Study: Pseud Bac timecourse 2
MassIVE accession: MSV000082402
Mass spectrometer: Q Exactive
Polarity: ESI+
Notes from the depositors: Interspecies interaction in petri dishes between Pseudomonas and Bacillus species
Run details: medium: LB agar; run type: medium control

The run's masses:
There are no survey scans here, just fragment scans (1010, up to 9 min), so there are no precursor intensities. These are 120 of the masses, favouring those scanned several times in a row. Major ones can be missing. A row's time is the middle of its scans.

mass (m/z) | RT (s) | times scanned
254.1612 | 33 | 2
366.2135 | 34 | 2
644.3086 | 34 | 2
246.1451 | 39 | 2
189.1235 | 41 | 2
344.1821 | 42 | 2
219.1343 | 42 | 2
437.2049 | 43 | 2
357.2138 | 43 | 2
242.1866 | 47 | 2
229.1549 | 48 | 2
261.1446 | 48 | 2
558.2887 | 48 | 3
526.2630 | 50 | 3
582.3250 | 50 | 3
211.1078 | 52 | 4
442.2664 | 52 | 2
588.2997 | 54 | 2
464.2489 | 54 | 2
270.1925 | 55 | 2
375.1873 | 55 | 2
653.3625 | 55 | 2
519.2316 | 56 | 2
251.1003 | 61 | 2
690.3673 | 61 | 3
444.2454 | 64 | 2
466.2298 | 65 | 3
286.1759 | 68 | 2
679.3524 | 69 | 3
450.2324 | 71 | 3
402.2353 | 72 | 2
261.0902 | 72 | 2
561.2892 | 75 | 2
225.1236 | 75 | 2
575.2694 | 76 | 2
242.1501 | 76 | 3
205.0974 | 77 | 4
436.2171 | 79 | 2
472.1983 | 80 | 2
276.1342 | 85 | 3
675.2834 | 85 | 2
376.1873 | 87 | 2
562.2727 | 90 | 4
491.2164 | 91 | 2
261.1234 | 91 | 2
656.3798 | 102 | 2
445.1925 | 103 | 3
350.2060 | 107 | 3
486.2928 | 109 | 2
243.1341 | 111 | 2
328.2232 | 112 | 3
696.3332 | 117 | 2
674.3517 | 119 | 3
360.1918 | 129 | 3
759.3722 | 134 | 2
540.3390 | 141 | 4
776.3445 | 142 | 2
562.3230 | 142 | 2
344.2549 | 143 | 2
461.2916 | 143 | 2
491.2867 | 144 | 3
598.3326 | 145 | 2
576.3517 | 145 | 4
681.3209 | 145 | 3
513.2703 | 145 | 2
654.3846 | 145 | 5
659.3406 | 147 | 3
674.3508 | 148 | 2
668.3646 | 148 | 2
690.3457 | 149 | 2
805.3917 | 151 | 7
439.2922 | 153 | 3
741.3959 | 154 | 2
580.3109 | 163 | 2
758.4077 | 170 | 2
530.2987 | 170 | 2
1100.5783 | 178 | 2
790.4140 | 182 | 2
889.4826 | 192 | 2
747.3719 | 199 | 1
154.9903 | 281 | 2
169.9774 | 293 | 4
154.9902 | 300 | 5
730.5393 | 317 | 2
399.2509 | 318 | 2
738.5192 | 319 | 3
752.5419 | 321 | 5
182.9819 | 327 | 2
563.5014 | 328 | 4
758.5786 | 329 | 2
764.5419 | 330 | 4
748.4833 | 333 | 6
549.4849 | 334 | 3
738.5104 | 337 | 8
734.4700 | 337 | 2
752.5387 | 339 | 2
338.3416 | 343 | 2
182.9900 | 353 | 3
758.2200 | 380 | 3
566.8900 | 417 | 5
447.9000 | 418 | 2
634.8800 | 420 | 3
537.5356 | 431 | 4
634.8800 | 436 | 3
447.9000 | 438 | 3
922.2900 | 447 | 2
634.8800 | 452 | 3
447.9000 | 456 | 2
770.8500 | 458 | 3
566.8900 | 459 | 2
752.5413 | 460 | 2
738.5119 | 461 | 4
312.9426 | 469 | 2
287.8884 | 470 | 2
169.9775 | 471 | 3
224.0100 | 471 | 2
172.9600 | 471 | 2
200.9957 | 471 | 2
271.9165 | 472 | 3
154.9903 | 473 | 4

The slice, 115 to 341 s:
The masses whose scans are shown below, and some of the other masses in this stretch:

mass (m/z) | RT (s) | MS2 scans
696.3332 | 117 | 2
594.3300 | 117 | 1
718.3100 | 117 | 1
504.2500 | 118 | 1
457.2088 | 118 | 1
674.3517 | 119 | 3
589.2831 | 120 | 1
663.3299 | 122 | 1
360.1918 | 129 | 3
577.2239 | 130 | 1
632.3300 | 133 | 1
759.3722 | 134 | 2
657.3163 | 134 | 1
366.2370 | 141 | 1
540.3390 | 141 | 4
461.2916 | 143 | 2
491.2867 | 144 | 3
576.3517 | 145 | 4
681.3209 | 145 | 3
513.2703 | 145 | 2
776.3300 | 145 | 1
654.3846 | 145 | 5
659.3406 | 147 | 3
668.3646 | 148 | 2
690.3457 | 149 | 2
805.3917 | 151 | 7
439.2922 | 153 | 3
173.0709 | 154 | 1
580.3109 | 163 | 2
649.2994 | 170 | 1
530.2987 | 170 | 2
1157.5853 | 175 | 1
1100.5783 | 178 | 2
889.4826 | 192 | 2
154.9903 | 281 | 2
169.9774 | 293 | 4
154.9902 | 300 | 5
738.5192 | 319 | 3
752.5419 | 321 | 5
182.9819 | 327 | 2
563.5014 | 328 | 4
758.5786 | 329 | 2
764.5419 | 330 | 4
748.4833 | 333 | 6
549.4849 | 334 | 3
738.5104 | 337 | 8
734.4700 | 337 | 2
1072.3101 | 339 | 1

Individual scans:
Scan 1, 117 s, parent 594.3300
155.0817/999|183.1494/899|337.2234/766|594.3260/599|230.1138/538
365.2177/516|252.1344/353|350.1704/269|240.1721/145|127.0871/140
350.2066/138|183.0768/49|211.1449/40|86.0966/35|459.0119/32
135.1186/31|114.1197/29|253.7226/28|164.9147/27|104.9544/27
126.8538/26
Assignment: Low-mass fragments fit 155.0817 C7H11N2O2+, 127.0871 C6H11N2O+.

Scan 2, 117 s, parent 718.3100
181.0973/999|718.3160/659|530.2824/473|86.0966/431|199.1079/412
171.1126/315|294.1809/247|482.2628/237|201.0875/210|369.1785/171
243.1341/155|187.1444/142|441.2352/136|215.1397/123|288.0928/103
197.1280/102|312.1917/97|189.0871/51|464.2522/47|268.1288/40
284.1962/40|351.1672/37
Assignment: Low-mass fragments fit 171.1126 C8H15N2O2+, 86.0966 C5H12N+. Possible markers: 86.0966 (leucine or isoleucine immonium).

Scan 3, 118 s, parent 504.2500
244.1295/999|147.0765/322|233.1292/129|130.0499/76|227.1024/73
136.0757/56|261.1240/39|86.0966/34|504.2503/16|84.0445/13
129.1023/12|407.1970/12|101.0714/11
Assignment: Low-mass fragments fit 147.0765 C5H11N2O3+, 136.0757 C8H10NO+, 130.0499 C5H8NO3+. Tentative formulas, best first: C29H34N3O5+ 0.17.

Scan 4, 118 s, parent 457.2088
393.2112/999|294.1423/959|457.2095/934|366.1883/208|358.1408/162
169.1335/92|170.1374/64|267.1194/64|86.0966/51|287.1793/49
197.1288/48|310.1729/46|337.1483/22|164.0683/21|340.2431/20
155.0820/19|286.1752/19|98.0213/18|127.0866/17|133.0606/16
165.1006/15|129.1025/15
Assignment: Ion formula probably C18H34N4NaO6S+. This ion alone may not settle the call. (p = 0.81).
Assigned peaks: 86.0966 C5H12N+ | 169.1335 C9H17N2O+ | 197.1288 C10H17N2O2+ | 287.1793 C14H27N2O2S+ | 294.1423 C12H21N3NaO4+ | 310.1729 C13H25N3NaO4+ | 358.1408 C13H25N3NaO5S+ (loss of C5H9NO) | 366.1883 C17H29NNaO6+ (loss of CH5N3S) | 393.2112 C17H30N4NaO5+ (loss of CH4OS) | 457.2095 C18H34N4NaO6S+ precursor

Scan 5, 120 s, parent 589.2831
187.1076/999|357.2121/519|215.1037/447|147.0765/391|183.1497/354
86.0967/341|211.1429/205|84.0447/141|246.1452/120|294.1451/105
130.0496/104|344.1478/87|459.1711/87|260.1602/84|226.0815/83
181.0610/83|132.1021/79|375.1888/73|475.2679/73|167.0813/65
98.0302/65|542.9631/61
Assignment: Low-mass fragments fit 167.0813 C8H11N2O2+, 147.0765 C5H11N2O3+, 132.1021 C6H14NO2+, 130.0496 C5H8NO3+, 86.0967 C5H12N+, 84.0447 C4H6NO+. Possible markers: 86.0967 (leucine or isoleucine immonium).

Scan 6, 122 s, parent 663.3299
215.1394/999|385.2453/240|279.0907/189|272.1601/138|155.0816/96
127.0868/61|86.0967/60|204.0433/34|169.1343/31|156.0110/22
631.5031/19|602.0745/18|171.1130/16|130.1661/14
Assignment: Ion formula probably C29H44N9O9+. What was isolated is the M+1 isotope of that ion. (p = 0.55)

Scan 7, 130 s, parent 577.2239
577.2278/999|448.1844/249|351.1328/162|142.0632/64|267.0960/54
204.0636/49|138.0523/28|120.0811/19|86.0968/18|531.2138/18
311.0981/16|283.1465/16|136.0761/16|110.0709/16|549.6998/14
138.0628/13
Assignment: Low-mass fragments fit 136.0761 C8H10NO+, 120.0811 C8H10N+, 110.0709 C5H8N3+, 86.0968 C5H12N+.

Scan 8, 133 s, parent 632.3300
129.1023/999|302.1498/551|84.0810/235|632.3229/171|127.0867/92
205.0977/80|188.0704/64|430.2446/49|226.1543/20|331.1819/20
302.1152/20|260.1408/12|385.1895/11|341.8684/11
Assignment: Low-mass fragments fit 129.1023 C6H13N2O+, 127.0867 C6H11N2O+, 84.0810 C5H10N+. Possible markers: 84.0810 (lysine or pipecolate immonium). Tentative formulas, best first: C34H47N3NaO7+ 0.11.

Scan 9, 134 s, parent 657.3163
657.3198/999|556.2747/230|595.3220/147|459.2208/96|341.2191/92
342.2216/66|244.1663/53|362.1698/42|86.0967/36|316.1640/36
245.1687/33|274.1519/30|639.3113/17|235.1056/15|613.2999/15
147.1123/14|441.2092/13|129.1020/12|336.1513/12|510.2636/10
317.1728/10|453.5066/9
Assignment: Low-mass fragments fit 129.1020 C6H13N2O+, 86.0967 C5H12N+. Possible markers: 86.0967 (leucine or isoleucine immonium).

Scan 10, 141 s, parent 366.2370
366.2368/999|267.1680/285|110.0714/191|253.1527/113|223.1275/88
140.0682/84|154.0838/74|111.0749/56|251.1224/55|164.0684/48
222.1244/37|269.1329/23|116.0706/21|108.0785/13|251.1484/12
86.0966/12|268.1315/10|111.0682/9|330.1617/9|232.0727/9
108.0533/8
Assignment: C17H33N3NaO4+; most likely C17H33N3O4 as [M+Na]+. No structure assigned. This scan alone may not settle the call. (p = 0.92).
Assigned peaks: 86.0966 C5H12N+ | 108.0785 C5H11NNa+ | 110.0714 C5H8N3+ | 116.0706 C5H10NO2+ | 140.0682 C5H11NNaO2+ | 154.0838 C6H13NNaO2+ | 164.0684 C7H11NNaO2+ | 253.1527 C11H22N2NaO3+ | 267.1680 C12H24N2NaO3+ (loss of C5H9NO) | 366.2368 C17H33N3NaO4+ precursor

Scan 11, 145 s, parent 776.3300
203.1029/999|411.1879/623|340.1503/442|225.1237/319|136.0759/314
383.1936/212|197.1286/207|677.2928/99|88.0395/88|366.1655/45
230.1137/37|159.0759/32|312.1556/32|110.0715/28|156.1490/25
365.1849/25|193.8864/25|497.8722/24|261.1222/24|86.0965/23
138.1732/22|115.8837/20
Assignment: Low-mass fragments fit 136.0759 C8H10NO+, 88.0395 C3H6NO2+. Possible markers: 136.0759 (tyrosine immonium).

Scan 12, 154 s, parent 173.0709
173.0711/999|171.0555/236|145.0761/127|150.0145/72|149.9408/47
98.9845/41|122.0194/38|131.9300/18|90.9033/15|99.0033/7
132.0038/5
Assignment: The ion is C10H9N2O+.

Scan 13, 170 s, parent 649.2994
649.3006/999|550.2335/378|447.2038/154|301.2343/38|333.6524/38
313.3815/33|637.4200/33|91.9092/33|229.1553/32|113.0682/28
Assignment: Ion formula probably C36H42N4NaO6+. This scan alone may not settle the call. (p = 0.70).
Assigned peaks: 113.0682 C3H10N2NaO+ | 229.1553 C11H21N2O3+ | 649.3006 C36H42N4NaO6+ precursor

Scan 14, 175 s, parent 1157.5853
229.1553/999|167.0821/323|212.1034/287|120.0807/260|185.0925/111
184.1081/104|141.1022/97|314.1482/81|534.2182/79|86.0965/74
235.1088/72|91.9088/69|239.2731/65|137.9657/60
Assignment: Low-mass fragments fit 167.0821 C8H11N2O2+, 141.1022 C7H13N2O+, 120.0807 C8H10N+, 86.0965 C5H12N+. Possible markers: 120.0807 (phenylalanine immonium).

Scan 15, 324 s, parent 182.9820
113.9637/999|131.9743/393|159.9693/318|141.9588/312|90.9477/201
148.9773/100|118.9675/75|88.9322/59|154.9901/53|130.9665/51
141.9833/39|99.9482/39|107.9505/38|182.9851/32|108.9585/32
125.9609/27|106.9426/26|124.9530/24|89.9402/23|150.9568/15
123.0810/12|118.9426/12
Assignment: Likely inorganic or metal-containing ion. (p = 0.80)

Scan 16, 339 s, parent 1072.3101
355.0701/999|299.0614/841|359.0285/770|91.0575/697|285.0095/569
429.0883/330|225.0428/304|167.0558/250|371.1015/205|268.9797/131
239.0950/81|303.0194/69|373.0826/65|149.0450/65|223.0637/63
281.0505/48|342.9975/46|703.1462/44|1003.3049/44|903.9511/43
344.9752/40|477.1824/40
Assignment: Likely siloxane background ion. (p = 0.95)

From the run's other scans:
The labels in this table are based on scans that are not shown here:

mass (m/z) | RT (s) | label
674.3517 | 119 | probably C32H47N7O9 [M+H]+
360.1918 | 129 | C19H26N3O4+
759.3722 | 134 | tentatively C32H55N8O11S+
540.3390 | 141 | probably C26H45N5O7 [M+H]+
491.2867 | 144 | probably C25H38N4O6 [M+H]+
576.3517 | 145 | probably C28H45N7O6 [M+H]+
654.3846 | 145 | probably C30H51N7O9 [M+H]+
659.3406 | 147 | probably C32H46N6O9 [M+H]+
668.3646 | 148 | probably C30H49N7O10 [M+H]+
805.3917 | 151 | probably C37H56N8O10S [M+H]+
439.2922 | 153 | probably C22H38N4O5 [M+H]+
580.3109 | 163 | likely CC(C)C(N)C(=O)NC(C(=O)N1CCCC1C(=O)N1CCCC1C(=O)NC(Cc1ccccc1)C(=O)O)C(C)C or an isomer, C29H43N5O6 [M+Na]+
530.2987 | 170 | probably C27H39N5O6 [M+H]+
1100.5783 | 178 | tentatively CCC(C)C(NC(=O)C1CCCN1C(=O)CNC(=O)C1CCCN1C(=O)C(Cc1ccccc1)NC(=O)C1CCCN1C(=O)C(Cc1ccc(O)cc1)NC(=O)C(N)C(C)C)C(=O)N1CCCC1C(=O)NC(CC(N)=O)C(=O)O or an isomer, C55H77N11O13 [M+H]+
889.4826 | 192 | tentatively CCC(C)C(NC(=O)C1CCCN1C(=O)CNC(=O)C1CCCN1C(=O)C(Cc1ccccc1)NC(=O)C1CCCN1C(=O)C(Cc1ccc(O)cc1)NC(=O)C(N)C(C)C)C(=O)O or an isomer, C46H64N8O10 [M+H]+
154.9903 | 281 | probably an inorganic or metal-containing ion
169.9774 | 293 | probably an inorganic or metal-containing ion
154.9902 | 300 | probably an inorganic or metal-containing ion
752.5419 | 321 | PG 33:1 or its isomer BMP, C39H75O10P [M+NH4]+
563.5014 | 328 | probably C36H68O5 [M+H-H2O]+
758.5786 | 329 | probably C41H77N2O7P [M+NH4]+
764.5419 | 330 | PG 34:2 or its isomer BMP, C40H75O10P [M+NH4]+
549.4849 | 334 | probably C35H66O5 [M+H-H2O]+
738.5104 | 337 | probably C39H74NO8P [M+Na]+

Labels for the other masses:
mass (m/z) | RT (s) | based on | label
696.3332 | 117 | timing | probably [M+Na]+ of the molecule that gives 674.3517 (C32H47N7O9)
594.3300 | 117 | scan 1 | no label
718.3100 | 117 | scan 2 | no label
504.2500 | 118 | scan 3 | no label
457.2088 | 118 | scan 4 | tentatively C18H34N4NaO6S+
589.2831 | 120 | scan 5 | no label
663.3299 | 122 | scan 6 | perhaps an isotope peak of C29H44N9O9+
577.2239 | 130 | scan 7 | no label
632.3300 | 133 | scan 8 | no label
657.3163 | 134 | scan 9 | no label
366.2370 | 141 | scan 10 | probably C17H33N3O4 [M+Na]+
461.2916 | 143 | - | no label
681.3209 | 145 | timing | probably [M+Na]+ of the molecule that gives 659.3406 (C32H46N6O9)
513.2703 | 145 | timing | probably [M+Na]+ of the molecule that gives 491.2867 (C25H38N4O6)
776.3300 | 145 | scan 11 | no label
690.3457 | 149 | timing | probably [M+Na]+ of the molecule that gives 668.3646 (C30H49N7O10)
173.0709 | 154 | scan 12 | probably C10H9N2O+
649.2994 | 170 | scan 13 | tentatively C36H42N4NaO6+
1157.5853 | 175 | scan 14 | no label
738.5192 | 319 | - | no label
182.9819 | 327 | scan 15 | probably an inorganic or metal-containing ion
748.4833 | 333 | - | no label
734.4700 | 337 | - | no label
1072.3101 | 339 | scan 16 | probably a siloxane background ion

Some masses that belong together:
- At 119 s, 2 masses probably come from one molecule, C32H47N7O9: 674.3517 [M+H]+ and 696.3332 [M+Na]+.
- At 144 s, 2 masses probably come from one molecule, C25H38N4O6: 491.2867 [M+H]+ and 513.2703 [M+Na]+.
- At 147 s, 2 masses probably come from one molecule, C32H46N6O9: 659.3406 [M+H]+ and 681.3209 [M+Na]+.
- At 148 s, 2 masses probably come from one molecule, C30H49N7O10: 668.3646 [M+H]+ and 690.3457 [M+Na]+.